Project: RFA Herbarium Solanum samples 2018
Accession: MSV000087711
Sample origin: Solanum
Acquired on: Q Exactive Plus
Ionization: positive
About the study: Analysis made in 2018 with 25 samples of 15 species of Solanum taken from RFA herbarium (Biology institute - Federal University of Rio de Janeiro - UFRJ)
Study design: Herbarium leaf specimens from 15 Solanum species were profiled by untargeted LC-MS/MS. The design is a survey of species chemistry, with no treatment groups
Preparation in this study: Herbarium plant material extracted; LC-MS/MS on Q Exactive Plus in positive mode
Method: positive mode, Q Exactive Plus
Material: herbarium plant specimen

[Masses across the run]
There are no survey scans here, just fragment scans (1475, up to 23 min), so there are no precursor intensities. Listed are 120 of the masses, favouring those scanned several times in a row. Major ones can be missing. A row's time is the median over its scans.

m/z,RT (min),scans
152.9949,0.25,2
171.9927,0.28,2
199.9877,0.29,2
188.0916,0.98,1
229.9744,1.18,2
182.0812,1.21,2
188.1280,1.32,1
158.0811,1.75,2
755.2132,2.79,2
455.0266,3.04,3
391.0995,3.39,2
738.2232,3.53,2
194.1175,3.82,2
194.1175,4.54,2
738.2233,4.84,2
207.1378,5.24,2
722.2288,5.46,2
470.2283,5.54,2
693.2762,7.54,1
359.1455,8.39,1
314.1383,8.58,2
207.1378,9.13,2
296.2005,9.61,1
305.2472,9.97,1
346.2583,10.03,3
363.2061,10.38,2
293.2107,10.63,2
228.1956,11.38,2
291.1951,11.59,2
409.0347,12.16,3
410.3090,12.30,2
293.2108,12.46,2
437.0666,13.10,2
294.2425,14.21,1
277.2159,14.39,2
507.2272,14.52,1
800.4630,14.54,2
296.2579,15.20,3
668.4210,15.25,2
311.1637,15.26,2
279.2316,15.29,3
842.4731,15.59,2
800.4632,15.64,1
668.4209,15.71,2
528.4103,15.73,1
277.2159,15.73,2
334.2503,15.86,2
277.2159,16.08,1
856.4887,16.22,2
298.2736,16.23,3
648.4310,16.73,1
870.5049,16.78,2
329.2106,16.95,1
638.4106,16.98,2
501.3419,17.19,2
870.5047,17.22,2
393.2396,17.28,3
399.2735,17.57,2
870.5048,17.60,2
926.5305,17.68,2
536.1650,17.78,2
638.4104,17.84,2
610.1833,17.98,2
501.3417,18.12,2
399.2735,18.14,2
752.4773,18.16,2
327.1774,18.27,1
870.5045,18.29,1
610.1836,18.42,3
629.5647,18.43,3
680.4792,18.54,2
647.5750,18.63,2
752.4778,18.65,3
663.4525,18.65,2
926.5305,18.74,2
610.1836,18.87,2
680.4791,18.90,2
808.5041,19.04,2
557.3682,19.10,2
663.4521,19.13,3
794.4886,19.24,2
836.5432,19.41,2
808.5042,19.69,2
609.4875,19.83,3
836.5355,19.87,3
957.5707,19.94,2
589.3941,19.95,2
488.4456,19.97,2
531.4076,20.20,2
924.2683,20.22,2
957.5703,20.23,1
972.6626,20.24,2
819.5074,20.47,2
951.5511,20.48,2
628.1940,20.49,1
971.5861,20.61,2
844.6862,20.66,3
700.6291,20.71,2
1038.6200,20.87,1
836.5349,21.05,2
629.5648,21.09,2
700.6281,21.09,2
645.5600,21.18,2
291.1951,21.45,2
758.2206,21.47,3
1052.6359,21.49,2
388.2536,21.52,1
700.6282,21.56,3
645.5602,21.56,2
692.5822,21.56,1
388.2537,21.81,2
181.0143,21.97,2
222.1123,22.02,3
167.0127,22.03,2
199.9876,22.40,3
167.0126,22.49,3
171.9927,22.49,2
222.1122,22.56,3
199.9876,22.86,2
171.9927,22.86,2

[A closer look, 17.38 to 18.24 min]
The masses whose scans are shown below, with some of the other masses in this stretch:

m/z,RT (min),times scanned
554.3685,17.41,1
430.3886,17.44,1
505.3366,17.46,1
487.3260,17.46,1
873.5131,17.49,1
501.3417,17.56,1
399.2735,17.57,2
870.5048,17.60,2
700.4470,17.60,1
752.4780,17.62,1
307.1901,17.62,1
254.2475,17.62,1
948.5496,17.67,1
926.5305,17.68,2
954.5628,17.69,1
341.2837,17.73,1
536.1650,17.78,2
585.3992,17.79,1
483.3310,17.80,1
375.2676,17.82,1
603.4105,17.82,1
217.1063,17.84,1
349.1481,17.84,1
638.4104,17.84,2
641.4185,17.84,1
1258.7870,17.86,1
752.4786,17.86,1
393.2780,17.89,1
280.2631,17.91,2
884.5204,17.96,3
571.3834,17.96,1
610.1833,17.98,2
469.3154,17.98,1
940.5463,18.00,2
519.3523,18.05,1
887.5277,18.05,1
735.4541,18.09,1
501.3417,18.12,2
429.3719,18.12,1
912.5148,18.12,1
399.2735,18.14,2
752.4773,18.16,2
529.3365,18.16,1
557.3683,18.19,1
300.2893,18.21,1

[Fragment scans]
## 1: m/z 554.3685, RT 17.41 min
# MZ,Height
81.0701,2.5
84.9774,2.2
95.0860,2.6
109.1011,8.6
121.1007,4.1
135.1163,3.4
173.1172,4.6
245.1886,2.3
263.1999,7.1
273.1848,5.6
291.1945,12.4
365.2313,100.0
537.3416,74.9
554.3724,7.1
Tentative composition C30H52NO8+.
Fragment ions: 554.3724 = C30H52NO8+ precursor; 537.3416 = C30H49O8+ (loss of NH3); 365.2313 = C21H33O5+ (loss of C9H19NO3); 291.1945 = C18H27O3+; 273.1848 = C18H25O2+; 263.1999 = C17H27O2+; 173.1172 = C9H17O3+; 121.1007 = C9H13+; 109.1011 = C8H13+

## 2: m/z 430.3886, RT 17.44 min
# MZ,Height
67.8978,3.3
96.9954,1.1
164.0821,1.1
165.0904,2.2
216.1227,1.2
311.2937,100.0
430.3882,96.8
Tentative composition C25H52NO4+. A better scan would help confirm this.
Fragment ions: 430.3882 = C25H52NO4+ precursor; 311.2937 = C20H39O2+ (loss of C5H13NO2)

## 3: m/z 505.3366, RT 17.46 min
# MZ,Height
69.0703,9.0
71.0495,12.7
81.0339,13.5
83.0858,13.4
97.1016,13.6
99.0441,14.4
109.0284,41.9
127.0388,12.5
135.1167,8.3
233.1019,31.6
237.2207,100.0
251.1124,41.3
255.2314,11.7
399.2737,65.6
Tentative composition C26H49O9+.
Fragment ions: 399.2737 = C22H39O6+ (loss of C4H10O3); 255.2314 = C16H31O2+; 251.1124 = C10H19O7+; 237.2207 = C16H29O+; 233.1019 = C10H17O6+; 135.1167 = C10H15+; 127.0388 = C6H7O3+; 109.0284 = C6H5O2+; 99.0441 = C5H7O2+; 97.1016 = C7H13+; 83.0858 = C6H11+; 81.0339 = C5H5O+; 71.0495 = C4H7O+; 69.0703 = C5H9+

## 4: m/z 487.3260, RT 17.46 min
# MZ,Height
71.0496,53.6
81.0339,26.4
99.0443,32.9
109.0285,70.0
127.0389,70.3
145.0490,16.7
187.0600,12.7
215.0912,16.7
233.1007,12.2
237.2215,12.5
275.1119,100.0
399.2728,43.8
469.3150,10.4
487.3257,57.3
Tentative composition C26H47O8+.
Fragment ions: 487.3257 = C26H47O8+ precursor; 469.3150 = C26H45O7+ (loss of H2O); 399.2728 = C22H39O6+ (loss of C4H8O2); 275.1119 = C12H19O7+; 237.2215 = C16H29O+; 215.0912 = C10H15O5+; 187.0600 = C8H11O5+; 145.0490 = C6H9O4+; 127.0389 = C6H7O3+; 109.0285 = C6H5O2+; 99.0443 = C5H7O2+; 81.0339 = C5H5O+; 71.0496 = C4H7O+

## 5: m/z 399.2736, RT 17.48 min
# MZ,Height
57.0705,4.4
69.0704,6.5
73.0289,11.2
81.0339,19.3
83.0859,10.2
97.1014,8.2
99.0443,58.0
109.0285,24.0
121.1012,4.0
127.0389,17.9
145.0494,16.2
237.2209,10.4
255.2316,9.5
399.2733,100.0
Tentative composition C22H39O6+.
Fragment ions: 399.2733 = C22H39O6+ precursor; 255.2316 = C16H31O2+ (loss of C6H8O4); 237.2209 = C16H29O+ (loss of C6H10O5); 145.0494 = C6H9O4+; 127.0389 = C6H7O3+; 121.1012 = C9H13+; 109.0285 = C6H5O2+; 99.0443 = C5H7O2+; 97.1014 = C7H13+; 83.0859 = C6H11+; 81.0339 = C5H5O+; 73.0289 = C3H5O2+; 69.0704 = C5H9+; 57.0705 = C4H9+

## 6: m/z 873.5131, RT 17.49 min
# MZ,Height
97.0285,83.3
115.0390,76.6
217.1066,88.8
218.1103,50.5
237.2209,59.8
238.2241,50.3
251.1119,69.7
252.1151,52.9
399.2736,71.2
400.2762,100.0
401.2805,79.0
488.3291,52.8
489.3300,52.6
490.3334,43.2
Tentative composition C50H74NaO11+. This ion alone may not settle the call.
Fragment ions: 488.3291 = C33H44O3+•; 401.2805 = C27H38NaO+; 400.2762 = C29H36O+•; 399.2736 = C22H39O6+; 252.1151 = C17H16O2+•; 251.1119 = C10H19O7+; 237.2209 = C16H29O+; 217.1066 = C10H17O5+; 115.0390 = C5H7O3+; 97.0285 = C5H5O2+

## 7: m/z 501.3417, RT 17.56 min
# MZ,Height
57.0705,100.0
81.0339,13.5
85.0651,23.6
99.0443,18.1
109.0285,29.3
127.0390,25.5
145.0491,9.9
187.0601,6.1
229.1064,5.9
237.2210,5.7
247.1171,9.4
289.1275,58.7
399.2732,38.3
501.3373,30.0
Ion formula C27H49O8+; adduct and structure open.
Fragment ions: 501.3373 = C27H49O8+ precursor; 399.2732 = C22H39O6+ (loss of C5H10O2); 289.1275 = C13H21O7+; 247.1171 = C11H19O6+; 237.2210 = C16H29O+; 229.1064 = C11H17O5+; 187.0601 = C8H11O5+; 145.0491 = C6H9O4+; 127.0390 = C6H7O3+; 109.0285 = C6H5O2+; 99.0443 = C5H7O2+; 85.0651 = C5H9O+; 81.0339 = C5H5O+; 57.0705 = C4H9+

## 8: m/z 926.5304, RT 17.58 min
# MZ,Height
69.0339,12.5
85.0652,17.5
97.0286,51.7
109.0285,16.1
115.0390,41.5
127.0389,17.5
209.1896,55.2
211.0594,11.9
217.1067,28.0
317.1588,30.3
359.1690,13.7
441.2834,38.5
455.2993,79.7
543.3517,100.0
C44H80NO19+; most likely C44H76O19 as [M+NH4]+. No structure assigned.
Fragment ions: 543.3517 = C29H51O9+; 455.2993 = C25H43O7+; 441.2834 = C24H41O7+; 359.1690 = C17H27O8+; 317.1588 = C15H25O7+; 217.1067 = C10H17O5+; 211.0594 = C10H11O5+; 209.1896 = C14H25O+; 127.0389 = C6H7O3+; 115.0390 = C5H7O3+; 109.0285 = C6H5O2+; 97.0286 = C5H5O2+; 85.0652 = C5H9O+; 69.0339 = C4H5O+

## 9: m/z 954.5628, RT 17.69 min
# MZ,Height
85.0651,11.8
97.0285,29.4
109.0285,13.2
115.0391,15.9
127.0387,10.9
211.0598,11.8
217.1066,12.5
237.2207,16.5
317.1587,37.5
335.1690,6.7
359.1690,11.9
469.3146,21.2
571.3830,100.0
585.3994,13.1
C46H84NO19+; most likely C46H80O19 as [M+NH4]+. No structure assigned.
Fragment ions: 585.3994 = C32H57O9+; 571.3830 = C31H55O9+; 469.3146 = C26H45O7+; 359.1690 = C17H27O8+; 335.1690 = C15H27O8+; 317.1587 = C15H25O7+; 237.2207 = C16H29O+; 217.1066 = C10H17O5+; 211.0598 = C10H11O5+; 127.0387 = C6H7O3+; 115.0391 = C5H7O3+; 109.0285 = C6H5O2+; 97.0285 = C5H5O2+; 85.0651 = C5H9O+

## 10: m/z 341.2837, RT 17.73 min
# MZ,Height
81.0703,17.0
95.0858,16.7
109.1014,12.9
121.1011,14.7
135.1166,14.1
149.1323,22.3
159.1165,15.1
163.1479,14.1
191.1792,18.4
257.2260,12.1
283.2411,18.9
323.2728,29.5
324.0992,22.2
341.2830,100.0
Ion formula C24H37O+; adduct and structure open.
Fragment ions: 341.2830 = C24H37O+ precursor; 323.2728 = C24H35+ (loss of H2O); 283.2411 = C21H31+ (loss of C3H6O); 257.2260 = C19H29+ (loss of C5H8O); 191.1792 = C14H23+ (loss of C10H14O); 163.1479 = C12H19+ (loss of C12H18O); 159.1165 = C12H15+ (loss of C12H22O); 149.1323 = C11H17+ (loss of C13H20O); 135.1166 = C10H15+; 121.1011 = C9H13+; 109.1014 = C8H13+; 95.0858 = C7H11+; 81.0703 = C6H9+

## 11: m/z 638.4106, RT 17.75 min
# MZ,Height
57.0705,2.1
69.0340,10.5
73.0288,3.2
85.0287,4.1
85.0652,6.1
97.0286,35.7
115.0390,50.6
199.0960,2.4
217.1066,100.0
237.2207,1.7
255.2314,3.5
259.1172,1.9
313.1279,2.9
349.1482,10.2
Formula candidates: C31H60NO12+ 0.74. The first would be C31H56O12 as [M+NH4]+. Assuming C31H60NO12+: fragment formulas: 349.1482 C15H25O9+, 217.1066 C10H17O5+, 115.0390 C5H7O3+, 97.0286 C5H5O2+, 85.0652 C5H9O+, 85.0287 C4H5O2+, 69.0340 C4H5O+.

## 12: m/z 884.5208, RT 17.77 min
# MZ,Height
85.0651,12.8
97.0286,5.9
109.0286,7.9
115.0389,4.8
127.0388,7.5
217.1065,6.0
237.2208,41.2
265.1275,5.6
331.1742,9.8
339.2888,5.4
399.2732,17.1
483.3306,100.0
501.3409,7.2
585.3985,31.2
C42H78NO18+; most likely C42H74O18 as [M+NH4]+. No structure assigned.
Fragment ions: 585.3985 = C32H57O9+; 501.3409 = C27H49O8+; 483.3306 = C27H47O7+; 399.2732 = C22H39O6+; 339.2888 = C21H39O3+; 331.1742 = C16H27O7+; 265.1275 = C11H21O7+; 237.2208 = C16H29O+; 217.1065 = C10H17O5+; 127.0388 = C6H7O3+; 115.0389 = C5H7O3+; 109.0286 = C6H5O2+; 97.0286 = C5H5O2+; 85.0651 = C5H9O+

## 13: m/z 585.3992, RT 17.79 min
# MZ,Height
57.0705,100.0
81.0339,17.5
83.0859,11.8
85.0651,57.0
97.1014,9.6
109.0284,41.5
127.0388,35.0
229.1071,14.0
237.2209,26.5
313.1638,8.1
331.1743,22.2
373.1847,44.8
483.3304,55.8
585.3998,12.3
Ion formula C32H57O9+; adduct and structure open. Likely class: Saccharolipids.
Fragment ions: 585.3998 = C32H57O9+ precursor; 483.3304 = C27H47O7+ (loss of C5H10O2); 373.1847 = C18H29O8+; 331.1743 = C16H27O7+; 313.1638 = C16H25O6+; 237.2209 = C16H29O+; 229.1071 = C11H17O5+; 127.0388 = C6H7O3+; 109.0284 = C6H5O2+; 97.1014 = C7H13+; 85.0651 = C5H9O+; 83.0859 = C6H11+; 81.0339 = C5H5O+; 57.0705 = C4H9+

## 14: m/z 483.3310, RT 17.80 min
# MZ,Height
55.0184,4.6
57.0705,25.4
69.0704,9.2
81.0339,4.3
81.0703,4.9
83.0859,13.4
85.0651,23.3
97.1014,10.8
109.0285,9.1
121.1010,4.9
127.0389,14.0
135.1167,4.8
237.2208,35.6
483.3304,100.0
Ion formula C27H47O7+; adduct and structure open.
Fragment ions: 483.3304 = C27H47O7+ precursor; 237.2208 = C16H29O+; 135.1167 = C10H15+; 127.0389 = C6H7O3+; 121.1010 = C9H13+; 109.0285 = C6H5O2+; 97.1014 = C7H13+; 85.0651 = C5H9O+; 83.0859 = C6H11+; 81.0703 = C6H9+; 81.0339 = C5H5O+; 69.0704 = C5H9+; 57.0705 = C4H9+; 55.0184 = C3H3O+

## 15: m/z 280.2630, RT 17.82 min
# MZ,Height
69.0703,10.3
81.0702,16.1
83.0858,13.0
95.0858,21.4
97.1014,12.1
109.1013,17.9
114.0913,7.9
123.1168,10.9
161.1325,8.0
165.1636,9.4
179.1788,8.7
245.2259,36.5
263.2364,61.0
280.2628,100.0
C18H34NO+; most likely C18H33NO as [M+H]+. No structure assigned.
Fragment ions: 280.2628 = C18H34NO+ precursor; 263.2364 = C18H31O+ (loss of NH3); 245.2259 = C18H29+ (loss of H2O + NH3); 179.1788 = C13H23+ (loss of C5H11NO); 165.1636 = C12H21+ (loss of C6H13NO); 123.1168 = C9H15+ (loss of C9H19NO); 114.0913 = C6H12NO+ (loss of C12H22); 109.1013 = C8H13+ (loss of C10H21NO); 97.1014 = C7H13+ (loss of C11H21NO); 95.0858 = C7H11+ (loss of C11H23NO); 83.0858 = C6H11+ (loss of C12H23NO); 81.0702 = C6H9+ (loss of C12H25NO); 69.0703 = C5H9+

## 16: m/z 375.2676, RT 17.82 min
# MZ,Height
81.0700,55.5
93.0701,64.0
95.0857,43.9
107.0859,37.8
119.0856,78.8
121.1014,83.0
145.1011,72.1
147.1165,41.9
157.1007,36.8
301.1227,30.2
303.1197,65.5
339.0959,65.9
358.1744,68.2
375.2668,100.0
Tentative composition C27H35O+.
Fragment ions: 375.2668 = C27H35O+ precursor; 157.1007 = C12H13+; 147.1165 = C11H15+; 145.1011 = C11H13+; 121.1014 = C9H13+; 119.0856 = C9H11+; 107.0859 = C8H11+; 95.0857 = C7H11+; 93.0701 = C7H9+; 81.0700 = C6H9+

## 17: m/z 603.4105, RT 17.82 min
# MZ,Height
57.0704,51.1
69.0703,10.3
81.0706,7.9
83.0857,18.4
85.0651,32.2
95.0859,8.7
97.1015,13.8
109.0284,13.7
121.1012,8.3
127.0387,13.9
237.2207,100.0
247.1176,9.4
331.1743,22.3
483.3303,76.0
Tentative composition C32H59O10+. This ion alone may not settle the call.
Fragment ions: 483.3303 = C27H47O7+ (loss of C5H12O3); 331.1743 = C16H27O7+; 247.1176 = C11H19O6+; 237.2207 = C16H29O+; 127.0387 = C6H7O3+; 121.1012 = C9H13+; 109.0284 = C6H5O2+; 97.1015 = C7H13+; 95.0859 = C7H11+; 85.0651 = C5H9O+; 83.0857 = C6H11+; 81.0706 = C6H9+; 69.0703 = C5H9+; 57.0704 = C4H9+

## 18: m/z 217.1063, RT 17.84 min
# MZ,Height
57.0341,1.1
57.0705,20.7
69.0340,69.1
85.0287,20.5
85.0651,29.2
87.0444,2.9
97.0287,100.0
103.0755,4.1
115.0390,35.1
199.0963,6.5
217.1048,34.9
Tentative composition C10H17O5+.
Fragment ions: 217.1048 = C10H17O5+ precursor; 199.0963 = C10H15O4+ (loss of H2O); 115.0390 = C5H7O3+ (loss of C5H10O2); 103.0755 = C5H11O2+ (loss of C5H6O3); 97.0287 = C5H5O2+ (loss of C5H12O3); 85.0651 = C5H9O+ (loss of C5H8O4); 85.0287 = C4H5O2+ (loss of C6H12O3); 69.0340 = C4H5O+ (loss of C6H12O4); 57.0705 = C4H9+ (loss of C6H8O5)

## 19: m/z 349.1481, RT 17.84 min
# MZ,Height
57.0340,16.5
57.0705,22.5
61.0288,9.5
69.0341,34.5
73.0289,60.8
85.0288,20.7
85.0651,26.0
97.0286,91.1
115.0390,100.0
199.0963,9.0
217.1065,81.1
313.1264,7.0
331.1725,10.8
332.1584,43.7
Formula candidates: C15H25O9+ 0.16. Neutral losses: C5H8O4 to 217.1065. By mass alone: 115.0390 C5H7O3+, 97.0286 C5H5O2+, 85.0651 C5H9O+, 85.0288 C4H5O2+, 61.0288 C2H5O2+.

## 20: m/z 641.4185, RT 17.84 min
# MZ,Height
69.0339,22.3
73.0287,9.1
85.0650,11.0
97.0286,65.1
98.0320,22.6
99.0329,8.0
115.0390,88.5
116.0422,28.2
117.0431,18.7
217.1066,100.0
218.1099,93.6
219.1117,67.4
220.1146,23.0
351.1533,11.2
By mass alone: 115.0390 C5H7O3+, 97.0286 C5H5O2+, 85.0650 C5H9O+, 73.0287 C3H5O2+.

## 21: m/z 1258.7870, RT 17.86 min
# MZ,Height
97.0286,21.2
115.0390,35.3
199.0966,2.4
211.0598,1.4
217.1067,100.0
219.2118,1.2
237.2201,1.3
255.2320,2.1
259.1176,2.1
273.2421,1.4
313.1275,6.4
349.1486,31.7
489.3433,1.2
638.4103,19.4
By mass alone: 115.0390 C5H7O3+, 97.0286 C5H5O2+.

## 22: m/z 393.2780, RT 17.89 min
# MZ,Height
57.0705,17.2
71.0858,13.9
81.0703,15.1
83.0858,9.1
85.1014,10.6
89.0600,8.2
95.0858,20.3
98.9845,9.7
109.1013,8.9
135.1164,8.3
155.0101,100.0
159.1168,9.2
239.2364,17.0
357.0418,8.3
Tentative composition C27H37O2+. A better scan would help confirm this.

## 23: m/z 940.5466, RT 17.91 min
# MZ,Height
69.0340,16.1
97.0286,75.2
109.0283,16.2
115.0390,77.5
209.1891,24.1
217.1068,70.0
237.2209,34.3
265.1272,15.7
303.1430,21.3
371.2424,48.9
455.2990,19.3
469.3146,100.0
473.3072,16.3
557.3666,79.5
C45H82NO19+; most likely C45H78O19 as [M+NH4]+. No structure assigned.
Fragment ions: 557.3666 = C30H53O9+; 473.3072 = C35H39N+•; 469.3146 = C26H45O7+; 455.2990 = C25H43O7+; 371.2424 = C20H35O6+; 303.1430 = C14H23O7+; 265.1272 = C11H21O7+; 237.2209 = C16H29O+; 217.1068 = C10H17O5+; 209.1891 = C14H25O+; 115.0390 = C5H7O3+; 109.0283 = C6H5O2+; 97.0286 = C5H5O2+; 69.0340 = C4H5O+

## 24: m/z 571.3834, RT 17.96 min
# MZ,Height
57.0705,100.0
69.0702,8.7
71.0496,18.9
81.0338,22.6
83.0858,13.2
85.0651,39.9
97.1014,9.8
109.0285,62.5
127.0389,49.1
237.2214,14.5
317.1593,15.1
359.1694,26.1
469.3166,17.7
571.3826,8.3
Tentative composition C31H55O9+.
Fragment ions: 571.3826 = C31H55O9+ precursor; 469.3166 = C26H45O7+ (loss of C5H10O2); 359.1694 = C17H27O8+; 317.1593 = C15H25O7+; 237.2214 = C16H29O+; 127.0389 = C6H7O3+; 109.0285 = C6H5O2+; 97.1014 = C7H13+; 85.0651 = C5H9O+; 83.0858 = C6H11+; 81.0338 = C5H5O+; 71.0496 = C4H7O+; 69.0702 = C5H9+; 57.0705 = C4H9+

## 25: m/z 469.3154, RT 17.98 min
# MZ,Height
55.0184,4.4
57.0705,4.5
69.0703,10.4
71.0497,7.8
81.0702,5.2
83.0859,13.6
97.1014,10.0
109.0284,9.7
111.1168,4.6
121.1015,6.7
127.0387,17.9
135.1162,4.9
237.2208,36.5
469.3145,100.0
Ion formula C26H45O7+; adduct and structure open.
Fragment ions: 469.3145 = C26H45O7+ precursor; 237.2208 = C16H29O+; 135.1162 = C10H15+; 127.0387 = C6H7O3+; 121.1015 = C9H13+; 111.1168 = C8H15+; 109.0284 = C6H5O2+; 97.1014 = C7H13+; 83.0859 = C6H11+; 81.0702 = C6H9+; 71.0497 = C4H7O+; 69.0703 = C5H9+; 57.0705 = C4H9+; 55.0184 = C3H3O+

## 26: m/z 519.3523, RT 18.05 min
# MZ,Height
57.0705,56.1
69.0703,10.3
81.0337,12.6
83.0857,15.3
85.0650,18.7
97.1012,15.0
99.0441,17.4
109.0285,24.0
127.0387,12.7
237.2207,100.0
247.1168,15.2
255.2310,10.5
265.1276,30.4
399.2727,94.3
Ion formula C27H51O9+; adduct and structure open. This ion alone may not settle the call.
Fragment ions: 399.2727 = C22H39O6+ (loss of C5H12O3); 265.1276 = C11H21O7+; 255.2310 = C16H31O2+; 247.1168 = C11H19O6+; 237.2207 = C16H29O+; 127.0387 = C6H7O3+; 109.0285 = C6H5O2+; 99.0441 = C5H7O2+; 97.1012 = C7H13+; 85.0650 = C5H9O+; 83.0857 = C6H11+; 81.0337 = C5H5O+; 69.0703 = C5H9+; 57.0705 = C4H9+

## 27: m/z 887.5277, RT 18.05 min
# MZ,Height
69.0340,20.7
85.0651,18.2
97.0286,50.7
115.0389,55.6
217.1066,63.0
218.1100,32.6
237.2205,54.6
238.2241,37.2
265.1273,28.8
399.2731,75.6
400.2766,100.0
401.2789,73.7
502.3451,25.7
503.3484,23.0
By mass alone: 115.0389 C5H7O3+, 97.0286 C5H5O2+, 85.0651 C5H9O+.

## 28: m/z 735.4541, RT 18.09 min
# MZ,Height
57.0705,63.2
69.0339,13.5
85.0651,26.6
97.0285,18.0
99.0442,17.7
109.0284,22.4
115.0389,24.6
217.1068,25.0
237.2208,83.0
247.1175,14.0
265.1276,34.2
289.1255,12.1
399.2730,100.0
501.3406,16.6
By mass alone: 115.0389 C5H7O3+, 109.0284 C6H5O2+, 99.0442 C5H7O2+, 97.0285 C5H5O2+, 85.0651 C5H9O+, 69.0339 C4H5O+.

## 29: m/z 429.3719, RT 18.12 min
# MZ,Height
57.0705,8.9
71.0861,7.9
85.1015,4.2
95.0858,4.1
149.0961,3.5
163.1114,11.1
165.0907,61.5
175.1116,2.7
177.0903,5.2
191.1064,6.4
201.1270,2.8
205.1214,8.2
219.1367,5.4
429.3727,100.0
Ion formula C29H49O2+; adduct and structure open. Likely class: Prenol lipids.
Fragment ions: 429.3727 = C29H49O2+ precursor; 205.1214 = C13H17O2+; 201.1270 = C14H17O+; 191.1064 = C12H15O2+; 177.0903 = C11H13O2+; 175.1116 = C12H15O+; 165.0907 = C10H13O2+; 163.1114 = C11H15O+; 149.0961 = C10H13O+; 95.0858 = C7H11+; 85.1015 = C6H13+; 71.0861 = C5H11+; 57.0705 = C4H9+
Candidates, with the chance of each: Cc1c(C)c2c(c(C)c1O)C=CC(C)(CCCC(C)CCCC(C)CCCC(C)C)O2 as [M+H]+: 0.12; Tocopherylquinone, CC1=C(C)C(=O)C(CCC(C)(O)CCCC(C)CCCC(C)CCCC(C)C)=C(C)C1=O as [M+H-H2O]+: 0.09; Cc1c(C)c2c(c(C)c1O)CCC(C)(CCCC(C)CCCC(C)CCCC(C)(C)O)O2 as [M+H-H2O]+: 0.04; 13-hydroxy-alpha-tocopherol, Cc1c(C)c2c(c(C)c1O)CCC(C)(CCCC(C)CCCC(C)CCCC(C)CO)O2 as [M+H-H2O]+: 0.03; something else: 0.72

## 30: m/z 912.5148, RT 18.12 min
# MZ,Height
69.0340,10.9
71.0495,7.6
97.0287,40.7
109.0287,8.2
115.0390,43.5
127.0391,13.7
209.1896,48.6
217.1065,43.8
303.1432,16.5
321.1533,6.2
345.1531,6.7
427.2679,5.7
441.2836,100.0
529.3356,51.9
By mass alone: 127.0391 C6H7O3+, 115.0390 C5H7O3+, 109.0287 C6H5O2+, 97.0287 C5H5O2+, 71.0495 C4H7O+.

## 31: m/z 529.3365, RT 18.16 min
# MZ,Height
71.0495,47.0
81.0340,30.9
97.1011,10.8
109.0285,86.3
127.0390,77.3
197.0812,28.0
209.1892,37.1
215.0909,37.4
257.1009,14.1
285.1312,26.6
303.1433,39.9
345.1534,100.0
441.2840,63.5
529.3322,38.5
Ion formula C28H49O9+; adduct and structure open.
Fragment ions: 529.3322 = C28H49O9+ precursor; 441.2840 = C24H41O7+ (loss of C4H8O2); 345.1534 = C16H25O8+ (loss of C12H24O); 303.1433 = C14H23O7+; 257.1009 = C12H17O6+; 215.0909 = C10H15O5+; 209.1892 = C14H25O+; 197.0812 = C10H13O4+; 127.0390 = C6H7O3+; 109.0285 = C6H5O2+; 97.1011 = C7H13+; 81.0340 = C5H5O+; 71.0495 = C4H7O+

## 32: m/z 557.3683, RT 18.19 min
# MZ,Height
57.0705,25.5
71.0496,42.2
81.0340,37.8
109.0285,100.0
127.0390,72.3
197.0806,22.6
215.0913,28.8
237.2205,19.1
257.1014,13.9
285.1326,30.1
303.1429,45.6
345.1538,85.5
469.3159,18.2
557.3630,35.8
Tentative composition C30H53O9+.
Fragment ions: 557.3630 = C30H53O9+ precursor; 469.3159 = C26H45O7+ (loss of C4H8O2); 345.1538 = C16H25O8+; 303.1429 = C14H23O7+; 285.1326 = C14H21O6+; 257.1014 = C12H17O6+; 237.2205 = C16H29O+; 215.0913 = C10H15O5+; 197.0806 = C10H13O4+; 127.0390 = C6H7O3+; 109.0285 = C6H5O2+; 81.0340 = C5H5O+; 71.0496 = C4H7O+; 57.0705 = C4H9+

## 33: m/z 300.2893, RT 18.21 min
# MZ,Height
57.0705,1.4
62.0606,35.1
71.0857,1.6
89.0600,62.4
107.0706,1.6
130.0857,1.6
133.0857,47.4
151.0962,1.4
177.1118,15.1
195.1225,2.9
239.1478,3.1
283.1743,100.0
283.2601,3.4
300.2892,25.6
By mass alone: 89.0600 C4H9O2+.

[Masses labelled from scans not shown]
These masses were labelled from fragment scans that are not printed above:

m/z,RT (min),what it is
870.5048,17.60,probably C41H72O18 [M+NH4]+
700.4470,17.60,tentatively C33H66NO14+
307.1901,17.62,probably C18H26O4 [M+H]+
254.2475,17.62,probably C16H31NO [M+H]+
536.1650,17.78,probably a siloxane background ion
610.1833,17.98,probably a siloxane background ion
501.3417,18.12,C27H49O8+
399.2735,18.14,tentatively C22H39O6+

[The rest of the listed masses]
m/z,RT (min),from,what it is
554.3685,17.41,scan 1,tentatively C30H52NO8+
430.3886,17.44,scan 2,tentatively C25H52NO4+
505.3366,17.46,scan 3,tentatively C26H49O9+
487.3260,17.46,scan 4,tentatively C26H47O8+
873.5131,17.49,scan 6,tentatively C50H74NaO11+
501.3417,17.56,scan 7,C27H49O8+
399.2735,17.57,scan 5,tentatively C22H39O6+
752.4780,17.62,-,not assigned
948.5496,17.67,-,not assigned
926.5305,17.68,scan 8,probably C44H76O19 [M+NH4]+
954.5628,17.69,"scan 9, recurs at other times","probably C46H80O19 [M+NH4]+ (perhaps background, or a peak's tail)"
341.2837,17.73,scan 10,C24H37O+
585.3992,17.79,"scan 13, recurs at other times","C32H57O9+ (perhaps background, or a peak's tail)"
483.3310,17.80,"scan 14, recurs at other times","C27H47O7+ (perhaps background, or a peak's tail)"
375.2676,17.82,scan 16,tentatively C27H35O+
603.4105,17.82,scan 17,tentatively C32H59O10+
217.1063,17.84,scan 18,tentatively C10H17O5+
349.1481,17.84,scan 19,not assigned
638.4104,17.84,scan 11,not assigned
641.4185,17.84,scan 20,not assigned
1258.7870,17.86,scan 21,not assigned
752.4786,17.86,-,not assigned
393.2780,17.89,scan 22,tentatively C27H37O2+
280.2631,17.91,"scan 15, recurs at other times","probably C18H33NO [M+H]+ (perhaps background, or a peak's tail)"
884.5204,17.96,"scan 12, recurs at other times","probably C42H74O18 [M+NH4]+ (perhaps background, or a peak's tail)"
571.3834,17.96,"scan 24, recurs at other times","tentatively C31H55O9+ (perhaps background, or a peak's tail)"
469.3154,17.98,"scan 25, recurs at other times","C26H45O7+ (perhaps background, or a peak's tail)"
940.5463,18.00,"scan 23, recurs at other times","probably C45H78O19 [M+NH4]+ (perhaps background, or a peak's tail)"
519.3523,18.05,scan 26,probably C27H51O9+
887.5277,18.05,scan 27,not assigned
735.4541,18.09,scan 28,not assigned
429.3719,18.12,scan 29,C29H49O2+
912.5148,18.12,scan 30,not assigned
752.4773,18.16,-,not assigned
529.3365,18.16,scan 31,C28H49O9+
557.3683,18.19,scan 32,tentatively C30H53O9+
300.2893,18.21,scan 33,not assigned